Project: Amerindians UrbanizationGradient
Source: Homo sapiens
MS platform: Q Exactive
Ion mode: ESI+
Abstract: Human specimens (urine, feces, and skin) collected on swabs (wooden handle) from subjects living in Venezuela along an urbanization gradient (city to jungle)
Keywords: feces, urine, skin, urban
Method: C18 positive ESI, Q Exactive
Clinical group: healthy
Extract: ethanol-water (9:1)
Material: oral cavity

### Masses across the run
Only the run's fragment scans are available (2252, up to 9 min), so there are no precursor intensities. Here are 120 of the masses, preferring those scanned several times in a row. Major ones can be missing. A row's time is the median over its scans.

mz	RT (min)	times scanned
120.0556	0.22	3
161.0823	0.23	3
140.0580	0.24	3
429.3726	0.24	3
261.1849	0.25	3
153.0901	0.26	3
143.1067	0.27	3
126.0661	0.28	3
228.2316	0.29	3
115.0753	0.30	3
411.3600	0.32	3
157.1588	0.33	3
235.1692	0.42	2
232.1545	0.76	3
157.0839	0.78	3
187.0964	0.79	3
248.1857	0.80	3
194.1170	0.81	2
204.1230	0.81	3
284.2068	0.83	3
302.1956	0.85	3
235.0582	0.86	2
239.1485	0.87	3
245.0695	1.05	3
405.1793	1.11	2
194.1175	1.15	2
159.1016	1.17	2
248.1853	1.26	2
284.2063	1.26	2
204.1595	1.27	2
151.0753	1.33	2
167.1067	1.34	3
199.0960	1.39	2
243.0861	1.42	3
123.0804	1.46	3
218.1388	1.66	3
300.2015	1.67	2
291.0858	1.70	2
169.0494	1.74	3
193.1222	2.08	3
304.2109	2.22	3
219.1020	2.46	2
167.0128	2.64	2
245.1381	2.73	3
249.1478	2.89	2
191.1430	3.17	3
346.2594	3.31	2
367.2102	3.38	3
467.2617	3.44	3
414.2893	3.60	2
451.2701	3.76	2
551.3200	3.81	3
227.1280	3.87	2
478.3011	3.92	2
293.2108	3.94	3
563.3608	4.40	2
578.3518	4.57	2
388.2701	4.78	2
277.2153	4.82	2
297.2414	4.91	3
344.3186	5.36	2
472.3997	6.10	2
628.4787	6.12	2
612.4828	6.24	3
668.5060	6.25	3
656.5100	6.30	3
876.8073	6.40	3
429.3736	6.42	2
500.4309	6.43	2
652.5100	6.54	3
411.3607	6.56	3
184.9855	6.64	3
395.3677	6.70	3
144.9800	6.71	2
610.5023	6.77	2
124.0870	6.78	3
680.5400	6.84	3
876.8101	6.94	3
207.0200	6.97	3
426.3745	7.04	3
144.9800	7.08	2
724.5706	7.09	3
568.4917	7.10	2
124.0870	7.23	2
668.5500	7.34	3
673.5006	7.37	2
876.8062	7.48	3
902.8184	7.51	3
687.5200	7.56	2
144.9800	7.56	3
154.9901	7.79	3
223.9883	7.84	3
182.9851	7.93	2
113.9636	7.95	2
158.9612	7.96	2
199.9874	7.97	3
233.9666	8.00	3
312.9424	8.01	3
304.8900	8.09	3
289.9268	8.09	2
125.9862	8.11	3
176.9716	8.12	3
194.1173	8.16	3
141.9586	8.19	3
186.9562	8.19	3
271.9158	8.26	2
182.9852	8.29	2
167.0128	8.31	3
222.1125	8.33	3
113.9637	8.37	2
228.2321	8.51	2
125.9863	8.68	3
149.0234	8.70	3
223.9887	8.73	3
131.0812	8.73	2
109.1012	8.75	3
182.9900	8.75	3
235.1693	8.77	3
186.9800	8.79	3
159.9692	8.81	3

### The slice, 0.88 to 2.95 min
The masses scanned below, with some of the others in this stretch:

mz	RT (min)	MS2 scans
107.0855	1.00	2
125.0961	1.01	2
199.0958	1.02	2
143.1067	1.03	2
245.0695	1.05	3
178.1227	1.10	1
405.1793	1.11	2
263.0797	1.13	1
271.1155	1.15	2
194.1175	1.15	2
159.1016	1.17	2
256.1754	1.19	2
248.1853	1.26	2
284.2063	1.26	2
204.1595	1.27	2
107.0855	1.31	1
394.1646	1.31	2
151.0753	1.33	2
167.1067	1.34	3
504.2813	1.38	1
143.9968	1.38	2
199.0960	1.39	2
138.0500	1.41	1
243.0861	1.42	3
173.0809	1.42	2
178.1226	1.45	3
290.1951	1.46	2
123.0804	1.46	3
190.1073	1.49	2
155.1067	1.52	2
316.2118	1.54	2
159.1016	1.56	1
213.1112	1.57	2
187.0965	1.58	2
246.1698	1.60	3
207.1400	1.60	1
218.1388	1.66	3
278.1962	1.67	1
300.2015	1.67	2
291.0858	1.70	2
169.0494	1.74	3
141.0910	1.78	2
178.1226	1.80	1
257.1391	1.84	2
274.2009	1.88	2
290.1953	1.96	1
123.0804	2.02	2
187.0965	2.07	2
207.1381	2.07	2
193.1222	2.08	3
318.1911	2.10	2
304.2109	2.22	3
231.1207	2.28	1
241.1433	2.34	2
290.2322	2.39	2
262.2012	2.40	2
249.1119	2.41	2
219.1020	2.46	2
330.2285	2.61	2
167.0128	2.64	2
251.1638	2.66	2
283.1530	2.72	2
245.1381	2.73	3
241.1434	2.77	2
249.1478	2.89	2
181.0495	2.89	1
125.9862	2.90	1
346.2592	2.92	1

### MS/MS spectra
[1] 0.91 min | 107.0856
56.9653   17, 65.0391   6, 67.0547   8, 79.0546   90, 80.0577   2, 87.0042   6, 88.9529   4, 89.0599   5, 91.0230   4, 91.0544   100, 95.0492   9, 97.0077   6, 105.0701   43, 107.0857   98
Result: The ion is C8H11+. Estimated probability 1.00.
Ranked candidates for C8H12O [M+H-H2O]+: 2,5-dimethylcyclohexa-2,4-dien-1-ol, CC1=CC=C(C)C(O)C1, p=7%; 1,5-dimethylcyclohexa-2,4-dien-1-ol, CC1=CC=CC(C)(O)C1, p=6%; 1,4-dimethylcyclohexa-2,4-dien-1-ol, CC1=CCC(C)(O)C=C1, p=5%; none of these, p=82%
Peak formulas, by exact mass: 65.0391 C5H5+; 67.0547 C5H7+; 79.0546 C6H7+; 91.0544 C7H7+; 107.0857 C8H11+ (precursor)

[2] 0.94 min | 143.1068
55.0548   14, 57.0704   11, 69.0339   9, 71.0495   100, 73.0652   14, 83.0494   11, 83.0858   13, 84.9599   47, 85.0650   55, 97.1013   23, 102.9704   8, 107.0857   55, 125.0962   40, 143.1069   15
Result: The ion is C8H15O2+. Estimated probability 1.00.
Peak formulas, by exact mass: 55.0548 C4H7+; 57.0704 C4H9+; 69.0339 C4H5O+; 71.0495 C4H7O+; 73.0652 C4H9O+; 83.0494 C5H7O+; 83.0858 C6H11+; 85.0650 C5H9O+; 97.1013 C7H13+; 107.0857 C8H11+; 143.1069 C8H15O2+ (precursor)

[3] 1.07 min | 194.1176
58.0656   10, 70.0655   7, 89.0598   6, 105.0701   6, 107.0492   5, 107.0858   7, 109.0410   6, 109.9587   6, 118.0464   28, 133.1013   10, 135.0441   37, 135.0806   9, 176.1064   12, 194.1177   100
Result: The ion is C11H16NO2+. Estimated probability 0.99.
Peak formulas, by exact mass: 105.0701 C8H9+; 107.0492 C7H7O+; 107.0858 C8H11+; 135.0441 C8H7O2+; 176.1064 C11H14NO+; 194.1177 C11H16NO2+ (precursor)

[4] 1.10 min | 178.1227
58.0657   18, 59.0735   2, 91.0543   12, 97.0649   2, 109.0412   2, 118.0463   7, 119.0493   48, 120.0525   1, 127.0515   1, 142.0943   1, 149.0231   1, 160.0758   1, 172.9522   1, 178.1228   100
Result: The ion is C11H16NO+. Estimated probability 1.00.
Ranked candidates for C11H16NO [M]+: (3-formylphenyl)methyl-trimethylazanium, C[N+](C)(C)Cc1cccc(C=O)c1, p=30%; (2-formylphenyl)methyl-trimethylazanium, C[N+](C)(C)Cc1ccccc1C=O, p=27%; trimethyl(phenacyl)azanium, C[N+](C)(C)CC(=O)c1ccccc1, p=16%; (4-formylphenyl)methyl-trimethylazanium, C[N+](C)(C)Cc1ccc(C=O)cc1, p=4%; none of these, p=23%
Peak formulas, by exact mass: 58.0657 C3H8N+; 91.0543 C7H7+; 119.0493 C8H7O+; 178.1228 C11H16NO+ (precursor)

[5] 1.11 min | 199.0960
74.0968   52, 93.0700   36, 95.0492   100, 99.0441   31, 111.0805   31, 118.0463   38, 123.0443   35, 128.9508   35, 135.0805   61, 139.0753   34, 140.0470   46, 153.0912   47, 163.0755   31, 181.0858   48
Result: C10H15O4+; most likely C10H14O4 as [M+H]+. No structure assigned. Estimated probability 0.91.
Ranked candidates for C10H14O4 [M+H]+: 1-(2-methyl-5-oxooxolan-2-yl)pentane-1,4-dione, CC(=O)CCC(=O)C1(C)CCC(=O)O1, p=7%; 4-methyl-6-oxo-6-prop-2-enoxyhex-4-enoic acid, C=CCOC(=O)C=C(C)CCC(=O)O, p=3%; none of these, p=90%
Peak formulas, by exact mass: 93.0700 C7H9+; 95.0492 C6H7O+; 99.0441 C5H7O2+; 111.0805 C7H11O+; 123.0443 C7H7O2+; 139.0753 C8H11O2+; 140.0470 C7H8O3+•; 153.0912 C9H13O2+; 163.0755 C10H11O2+; 181.0858 C10H13O3+

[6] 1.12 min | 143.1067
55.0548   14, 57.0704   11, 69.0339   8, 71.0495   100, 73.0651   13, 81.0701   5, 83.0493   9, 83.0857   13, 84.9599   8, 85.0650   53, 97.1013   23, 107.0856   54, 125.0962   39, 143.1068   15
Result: The ion is C8H15O2+. Estimated probability 1.00.
Peak formulas, by exact mass: 55.0548 C4H7+; 57.0704 C4H9+; 69.0339 C4H5O+; 71.0495 C4H7O+; 73.0651 C4H9O+; 81.0701 C6H9+; 83.0493 C5H7O+; 83.0857 C6H11+; 85.0650 C5H9O+; 97.1013 C7H13+; 107.0856 C8H11+; 143.1068 C8H15O2+ (precursor)

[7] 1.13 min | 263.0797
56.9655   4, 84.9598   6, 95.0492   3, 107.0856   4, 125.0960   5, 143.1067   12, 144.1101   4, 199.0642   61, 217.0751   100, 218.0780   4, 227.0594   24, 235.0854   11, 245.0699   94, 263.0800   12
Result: Losses from the precursor: H2O to 245.0699, 2 H2O to 227.0594, CH2O2 to 217.0751, CH2O2 + H2O to 199.0642. Tentative formulas, best first: C9H21KO4P+, score 0.66; C10H16ClN2O4+, score 0.19; C9H16N2O5P+, score 0.11. Top candidate: [M+K]+ of C9H21O4P. Under C9H21KO4P+: fragment formulas: 245.0699 C9H19KO3P+, 235.0854 C8H21KO3P+.

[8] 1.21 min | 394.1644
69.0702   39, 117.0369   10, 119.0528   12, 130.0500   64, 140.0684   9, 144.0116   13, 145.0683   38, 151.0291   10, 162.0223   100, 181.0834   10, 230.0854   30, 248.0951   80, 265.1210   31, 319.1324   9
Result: C15H28N3O7S+; most likely C15H27N3O7S as [M+H]+. No structure assigned. Estimated probability 0.97.
Ranked candidates for C15H27N3O7S [M+H]+: NC(CCC(=O)NC(CSCCCCCO)C(=O)NCC(=O)O)C(=O)O, p=28%; CCCC(O)CSCC(NC(=O)CCC(N)C(=O)O)C(=O)NCC(=O)O, p=6%; CC(C)(CCO)SCC(NC(=O)CCC(N)C(=O)O)C(=O)NCC(=O)O, p=4%; none of these, p=62%
Peak formulas, by exact mass: 69.0702 C5H9+; 117.0369 C5H9OS+; 119.0528 C5H11OS+; 130.0500 C5H8NO3+; 144.0116 C5H6NO2S+; 145.0683 C7H13OS+; 162.0223 C5H8NO3S+; 230.0854 C10H16NO3S+; 248.0951 C10H18NO4S+; 265.1210 C10H21N2O4S+; 319.1324 C13H23N2O5S+

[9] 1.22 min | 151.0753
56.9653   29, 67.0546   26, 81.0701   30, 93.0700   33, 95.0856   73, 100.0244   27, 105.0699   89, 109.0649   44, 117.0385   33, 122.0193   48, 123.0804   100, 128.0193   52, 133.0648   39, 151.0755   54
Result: The ion is C9H11O2+. Estimated probability 1.00.
Peak formulas, by exact mass: 67.0546 C5H7+; 81.0701 C6H9+; 93.0700 C7H9+; 95.0856 C7H11+; 105.0699 C8H9+; 109.0649 C7H9O+; 133.0648 C9H9O+; 151.0755 C9H11O2+ (precursor)

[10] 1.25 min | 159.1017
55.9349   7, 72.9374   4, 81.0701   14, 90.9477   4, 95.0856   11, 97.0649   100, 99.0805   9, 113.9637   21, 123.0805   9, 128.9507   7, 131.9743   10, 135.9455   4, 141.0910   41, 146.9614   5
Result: C8H15O3+; most likely C8H14O3 as [M+H]+. No structure assigned. Estimated probability 0.97.
Peak formulas, by exact mass: 81.0701 C6H9+; 95.0856 C7H11+; 97.0649 C6H9O+; 99.0805 C6H11O+; 141.0910 C8H13O2+

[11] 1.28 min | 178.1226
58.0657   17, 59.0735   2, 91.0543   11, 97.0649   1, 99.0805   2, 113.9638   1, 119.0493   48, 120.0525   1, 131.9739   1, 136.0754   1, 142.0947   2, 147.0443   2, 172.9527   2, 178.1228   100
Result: The ion is C11H16NO+. Estimated probability 1.00.
Ranked candidates for C11H16NO [M]+: (3-formylphenyl)methyl-trimethylazanium, C[N+](C)(C)Cc1cccc(C=O)c1, p=30%; (2-formylphenyl)methyl-trimethylazanium, C[N+](C)(C)Cc1ccccc1C=O, p=27%; trimethyl(phenacyl)azanium, C[N+](C)(C)CC(=O)c1ccccc1, p=16%; (4-formylphenyl)methyl-trimethylazanium, C[N+](C)(C)Cc1ccc(C=O)cc1, p=4%; none of these, p=23%
Peak formulas, by exact mass: 58.0657 C3H8N+; 91.0543 C7H7+; 99.0805 C6H11O+; 119.0493 C8H7O+; 178.1228 C11H16NO+ (precursor)

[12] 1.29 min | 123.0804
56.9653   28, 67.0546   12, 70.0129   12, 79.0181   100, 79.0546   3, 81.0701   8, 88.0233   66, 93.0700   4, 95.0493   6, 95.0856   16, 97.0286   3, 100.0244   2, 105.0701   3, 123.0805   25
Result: C8H11O+; most likely C8H10O as [M+H]+. No structure assigned. Estimated probability 0.98.
Peak formulas, by exact mass: 67.0546 C5H7+; 79.0181 C5H3O+; 81.0701 C6H9+; 95.0493 C6H7O+; 95.0856 C7H11+

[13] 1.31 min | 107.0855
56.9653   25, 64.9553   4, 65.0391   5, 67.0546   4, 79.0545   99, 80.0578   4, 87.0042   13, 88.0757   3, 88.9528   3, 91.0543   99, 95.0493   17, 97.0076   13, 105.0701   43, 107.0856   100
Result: The ion is C8H11+. Estimated probability 0.99.
Peak formulas, by exact mass: 65.0391 C5H5+; 79.0545 C6H7+; 91.0543 C7H7+; 107.0856 C8H11+ (precursor)

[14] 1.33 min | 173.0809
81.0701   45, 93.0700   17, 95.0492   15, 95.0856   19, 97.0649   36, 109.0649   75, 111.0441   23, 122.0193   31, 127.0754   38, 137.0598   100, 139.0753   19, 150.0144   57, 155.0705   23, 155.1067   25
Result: The ion is C8H13O4+. Estimated probability 0.99.
Peak formulas, by exact mass: 81.0701 C6H9+; 93.0700 C7H9+; 95.0492 C6H7O+; 95.0856 C7H11+; 97.0649 C6H9O+; 109.0649 C7H9O+; 111.0441 C6H7O2+; 127.0754 C7H11O2+; 137.0598 C8H9O2+; 155.0705 C8H11O3+

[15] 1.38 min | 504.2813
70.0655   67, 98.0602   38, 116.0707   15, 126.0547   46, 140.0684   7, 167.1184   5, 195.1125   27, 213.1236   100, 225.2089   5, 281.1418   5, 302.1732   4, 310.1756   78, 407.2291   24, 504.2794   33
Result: [M+H]+ of C25H37N5O6; a weak lead is O=C(O)C1CCCN1C(=O)C1CCCN1C(=O)C1CCCN1C(=O)C1CCCN1C(=O)C1CCCN1 or something close to it. Estimated probability 0.70.
Peak formulas, by exact mass: 70.0655 C4H8N+; 98.0602 C5H8NO+; 116.0707 C5H10NO2+; 126.0547 C6H8NO2+; 167.1184 C9H15N2O+; 195.1125 C10H15N2O2+; 213.1236 C10H17N2O3+; 310.1756 C15H24N3O4+; 407.2291 C20H31N4O5+; 504.2794 C25H38N5O6+ (precursor)

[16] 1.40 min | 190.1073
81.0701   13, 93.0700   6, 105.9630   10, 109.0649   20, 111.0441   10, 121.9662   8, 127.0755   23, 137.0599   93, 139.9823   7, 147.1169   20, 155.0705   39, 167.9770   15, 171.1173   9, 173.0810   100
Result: C8H16NO4+; most likely C8H12O4 as [M+NH4]+. No structure assigned. Estimated probability 0.93.
Peak formulas, by exact mass: 81.0701 C6H9+; 93.0700 C7H9+; 109.0649 C7H9O+; 111.0441 C6H7O2+; 127.0755 C7H11O2+; 137.0599 C8H9O2+; 155.0705 C8H11O3+; 173.0810 C8H13O4+

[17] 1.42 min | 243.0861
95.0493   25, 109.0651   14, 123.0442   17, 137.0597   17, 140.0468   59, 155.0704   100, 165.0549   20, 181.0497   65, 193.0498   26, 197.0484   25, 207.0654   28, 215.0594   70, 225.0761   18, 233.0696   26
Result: C11H15O6+; most likely C11H14O6 as [M+H]+. No structure assigned. Estimated probability 0.97. Class: Organooxygen compounds.
Ranked candidates for C11H14O6 [M+H]+: 2,3-dihydroxy-1-(4-hydroxy-3,5-dimethoxyphenyl)propan-1-one, COc1cc(C(=O)C(O)CO)cc(OC)c1O, p=48%; methyl 2-hydroxy-2-(4-hydroxy-3,5-dimethoxyphenyl)acetate, COC(=O)C(O)c1cc(OC)c(O)c(OC)c1, p=4%; none of these, p=48%
Peak formulas, by exact mass: 95.0493 C6H7O+; 109.0651 C7H9O+; 123.0442 C7H7O2+; 137.0597 C8H9O2+; 140.0468 C7H8O3+•; 155.0704 C8H11O3+; 165.0549 C9H9O3+; 181.0497 C9H9O4+; 193.0498 C10H9O4+; 207.0654 C11H11O4+; 225.0761 C11H13O5+

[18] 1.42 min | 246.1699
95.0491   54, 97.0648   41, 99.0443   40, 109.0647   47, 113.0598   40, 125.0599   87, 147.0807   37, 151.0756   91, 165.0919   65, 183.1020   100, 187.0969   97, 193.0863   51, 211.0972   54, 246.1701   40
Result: The ion is C12H24NO4+. Estimated probability 0.96.
Peak formulas, by exact mass: 95.0491 C6H7O+; 97.0648 C6H9O+; 99.0443 C5H7O2+; 109.0647 C7H9O+; 113.0598 C6H9O2+; 125.0599 C7H9O2+; 147.0807 C10H11O+; 151.0756 C9H11O2+; 165.0919 C10H13O2+; 183.1020 C10H15O3+; 187.0969 C9H15O4+; 246.1701 C12H24NO4+ (precursor)

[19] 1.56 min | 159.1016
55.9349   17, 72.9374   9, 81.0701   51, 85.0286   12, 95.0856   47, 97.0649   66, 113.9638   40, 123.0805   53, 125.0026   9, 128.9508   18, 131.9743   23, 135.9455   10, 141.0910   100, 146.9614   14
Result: C8H15O3+; most likely C8H14O3 as [M+H]+. No structure assigned. Estimated probability 0.90.
Peak formulas, by exact mass: 81.0701 C6H9+; 85.0286 C4H5O2+; 95.0856 C7H11+; 97.0649 C6H9O+; 141.0910 C8H13O2+

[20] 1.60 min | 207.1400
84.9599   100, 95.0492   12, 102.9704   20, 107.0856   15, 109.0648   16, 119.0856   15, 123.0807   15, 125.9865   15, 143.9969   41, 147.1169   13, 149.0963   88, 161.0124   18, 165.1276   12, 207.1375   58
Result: Fragments with one fitting formula: 147.1169 C11H15+, 119.0856 C9H11+, 107.0856 C8H11+.

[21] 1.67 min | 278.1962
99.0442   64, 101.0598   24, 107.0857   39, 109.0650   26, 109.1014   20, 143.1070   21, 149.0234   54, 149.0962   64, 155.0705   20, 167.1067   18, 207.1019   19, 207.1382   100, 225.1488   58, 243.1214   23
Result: C13H28NO5+; most likely C13H24O5 as [M+NH4]+. No structure assigned. Estimated probability 0.80.
Peak formulas, by exact mass: 99.0442 C5H7O2+; 101.0598 C5H9O2+; 107.0857 C8H11+; 109.0650 C7H9O+; 109.1014 C8H13+; 143.1070 C8H15O2+; 167.1067 C10H15O2+; 207.1382 C13H19O2+; 225.1488 C13H21O3+

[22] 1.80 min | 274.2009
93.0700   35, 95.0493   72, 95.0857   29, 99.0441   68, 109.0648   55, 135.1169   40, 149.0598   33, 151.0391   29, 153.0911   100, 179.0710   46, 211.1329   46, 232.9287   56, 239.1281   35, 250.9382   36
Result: The ion is C14H28NO4+. A better scan would help confirm this. Estimated probability 0.94.
Peak formulas, by exact mass: 93.0700 C7H9+; 95.0493 C6H7O+; 95.0857 C7H11+; 99.0441 C5H7O2+; 109.0648 C7H9O+; 149.0598 C9H9O2+; 211.1329 C12H19O3+

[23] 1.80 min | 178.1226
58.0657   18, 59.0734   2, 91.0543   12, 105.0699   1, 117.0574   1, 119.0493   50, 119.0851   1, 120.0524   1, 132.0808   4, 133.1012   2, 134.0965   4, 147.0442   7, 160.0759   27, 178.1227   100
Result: C11H16NO+; most likely C11H16NO as [M]+. No structure assigned. Estimated probability 0.77.
Ranked candidates for C11H16NO [M]+: (2-formylphenyl)methyl-trimethylazanium, C[N+](C)(C)Cc1ccccc1C=O, p=19%; (3-formylphenyl)methyl-trimethylazanium, C[N+](C)(C)Cc1cccc(C=O)c1, p=5%; trimethyl(phenacyl)azanium, C[N+](C)(C)CC(=O)c1ccccc1, p=3%; none of these, p=73%
Peak formulas, by exact mass: 58.0657 C3H8N+; 91.0543 C7H7+; 119.0493 C8H7O+; 132.0808 C9H10N+; 134.0965 C9H12N+; 178.1227 C11H16NO+ (precursor)

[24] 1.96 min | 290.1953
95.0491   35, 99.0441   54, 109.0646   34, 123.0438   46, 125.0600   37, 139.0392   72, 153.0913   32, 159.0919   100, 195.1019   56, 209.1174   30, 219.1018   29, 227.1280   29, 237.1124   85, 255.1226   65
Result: Tentative composition C14H28NO5+. A better scan would help confirm this. Estimated probability 0.73.
Peak formulas, by exact mass: 95.0491 C6H7O+; 99.0441 C5H7O2+; 109.0646 C7H9O+; 123.0438 C7H7O2+; 125.0600 C7H9O2+; 139.0392 C7H7O3+; 153.0913 C9H13O2+; 195.1019 C11H15O3+; 209.1174 C12H17O3+; 227.1280 C12H19O4+

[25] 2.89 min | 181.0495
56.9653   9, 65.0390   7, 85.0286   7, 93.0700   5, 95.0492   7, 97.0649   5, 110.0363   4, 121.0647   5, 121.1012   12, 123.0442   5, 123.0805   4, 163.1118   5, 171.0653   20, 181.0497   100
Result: [M+H-H2O]+ of C9H10O5; best candidate, uncertain: Syringic acid, COc1cc(C(=O)O)cc(OC)c1O. Estimated probability 0.55.
Ranked candidates for C9H10O5 [M+H-H2O]+: Syringic acid, COc1cc(C(=O)O)cc(OC)c1O, p=55%; 3-Hydroxy-4,5-dimethoxybenzoic acid, COc1cc(C(=O)O)cc(O)c1OC, p=5%; none of these, p=40%
Peak formulas, by exact mass: 65.0390 C5H5+; 85.0286 C4H5O2+; 93.0700 C7H9+; 95.0492 C6H7O+; 97.0649 C6H9O+; 110.0363 C6H6O2+•; 123.0442 C7H7O2+; 181.0497 C9H9O4+ (precursor)

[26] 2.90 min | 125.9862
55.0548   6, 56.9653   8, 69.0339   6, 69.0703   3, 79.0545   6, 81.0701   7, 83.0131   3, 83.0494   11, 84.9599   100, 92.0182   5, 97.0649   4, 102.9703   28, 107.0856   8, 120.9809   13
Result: No confident match or formula.

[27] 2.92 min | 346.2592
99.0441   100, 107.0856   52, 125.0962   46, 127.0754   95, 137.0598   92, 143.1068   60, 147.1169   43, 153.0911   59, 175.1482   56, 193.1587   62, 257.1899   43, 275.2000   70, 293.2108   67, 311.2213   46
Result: C18H36NO5+; most likely C18H32O5 as [M+NH4]+. No structure assigned. Estimated probability 0.88.
Peak formulas, by exact mass: 99.0441 C5H7O2+; 107.0856 C8H11+; 127.0754 C7H11O2+; 137.0598 C8H9O2+; 143.1068 C8H15O2+; 147.1169 C11H15+; 153.0911 C9H13O2+; 175.1482 C13H19+; 257.1899 C18H25O+; 275.2000 C18H27O2+; 293.2108 C18H29O3+; 311.2213 C18H31O4+

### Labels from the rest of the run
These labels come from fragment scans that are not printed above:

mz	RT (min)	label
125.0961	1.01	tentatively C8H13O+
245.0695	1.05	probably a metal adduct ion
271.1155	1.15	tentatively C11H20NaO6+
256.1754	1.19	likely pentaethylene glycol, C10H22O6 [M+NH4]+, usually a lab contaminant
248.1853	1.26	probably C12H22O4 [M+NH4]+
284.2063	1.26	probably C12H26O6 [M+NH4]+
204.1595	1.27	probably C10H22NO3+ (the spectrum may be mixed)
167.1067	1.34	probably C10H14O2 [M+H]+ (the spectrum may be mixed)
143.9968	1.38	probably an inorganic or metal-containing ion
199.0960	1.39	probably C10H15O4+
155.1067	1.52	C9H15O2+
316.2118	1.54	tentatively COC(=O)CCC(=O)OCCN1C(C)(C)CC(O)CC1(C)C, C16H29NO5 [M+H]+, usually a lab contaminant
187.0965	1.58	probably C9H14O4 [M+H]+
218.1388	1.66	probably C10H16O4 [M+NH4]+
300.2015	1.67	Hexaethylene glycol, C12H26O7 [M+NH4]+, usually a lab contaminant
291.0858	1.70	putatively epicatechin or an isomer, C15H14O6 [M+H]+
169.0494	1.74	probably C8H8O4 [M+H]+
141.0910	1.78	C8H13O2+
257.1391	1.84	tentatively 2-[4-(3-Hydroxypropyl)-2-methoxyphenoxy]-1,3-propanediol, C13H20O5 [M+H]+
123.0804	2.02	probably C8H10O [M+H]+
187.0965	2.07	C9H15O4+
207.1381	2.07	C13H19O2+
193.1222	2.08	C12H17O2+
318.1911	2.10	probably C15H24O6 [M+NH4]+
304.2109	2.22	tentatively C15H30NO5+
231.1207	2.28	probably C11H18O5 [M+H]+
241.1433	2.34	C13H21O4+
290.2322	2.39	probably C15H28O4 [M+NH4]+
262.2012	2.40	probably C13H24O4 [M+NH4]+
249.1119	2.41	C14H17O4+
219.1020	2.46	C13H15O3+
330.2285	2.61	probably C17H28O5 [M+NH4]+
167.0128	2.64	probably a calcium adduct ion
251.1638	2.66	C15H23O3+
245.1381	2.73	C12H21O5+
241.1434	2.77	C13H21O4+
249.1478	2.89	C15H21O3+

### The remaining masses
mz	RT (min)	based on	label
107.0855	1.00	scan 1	C8H11+
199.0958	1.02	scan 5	probably C10H14O4 [M+H]+
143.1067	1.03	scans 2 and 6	C8H15O2+
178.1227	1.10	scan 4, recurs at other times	C11H16NO+ (perhaps background, or a peak's tail)
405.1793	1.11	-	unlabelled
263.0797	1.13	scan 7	unlabelled
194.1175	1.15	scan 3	C11H16NO2+
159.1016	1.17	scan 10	probably C8H14O3 [M+H]+
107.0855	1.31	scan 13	C8H11+
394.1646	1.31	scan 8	probably C15H27N3O7S [M+H]+
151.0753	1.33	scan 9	C9H11O2+
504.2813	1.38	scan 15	tentatively O=C(O)C1CCCN1C(=O)C1CCCN1C(=O)C1CCCN1C(=O)C1CCCN1C(=O)C1CCCN1 or an isomer, C25H37N5O6 [M+H]+
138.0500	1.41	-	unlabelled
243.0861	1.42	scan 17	probably C11H14O6 [M+H]+
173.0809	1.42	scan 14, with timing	probably [M+H]+ of the molecule that gives 190.1073 (C8H12O4)
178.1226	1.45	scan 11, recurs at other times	C11H16NO+ (perhaps background, or a peak's tail)
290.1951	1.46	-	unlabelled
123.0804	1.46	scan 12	probably C8H10O [M+H]+
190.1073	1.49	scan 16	probably C8H12O4 [M+NH4]+
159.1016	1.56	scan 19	probably C8H14O3 [M+H]+
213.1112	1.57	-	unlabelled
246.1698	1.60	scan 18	C12H24NO4+
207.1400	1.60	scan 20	unlabelled
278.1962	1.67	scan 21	probably C13H24O5 [M+NH4]+
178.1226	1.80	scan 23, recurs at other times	probably C11H16NO [M]+ (perhaps background, or a peak's tail)
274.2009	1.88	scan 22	probably C14H28NO4+
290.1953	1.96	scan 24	tentatively C14H28NO5+
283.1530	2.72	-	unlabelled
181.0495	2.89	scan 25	tentatively Syringic acid, C9H10O5 [M+H-H2O]+
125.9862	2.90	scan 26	unlabelled
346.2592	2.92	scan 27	probably C18H32O5 [M+NH4]+

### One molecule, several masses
- At 1.49 min, 2 masses probably come from one molecule, C8H12O4: 190.1073 [M+NH4]+ and 173.0809 [M+H]+.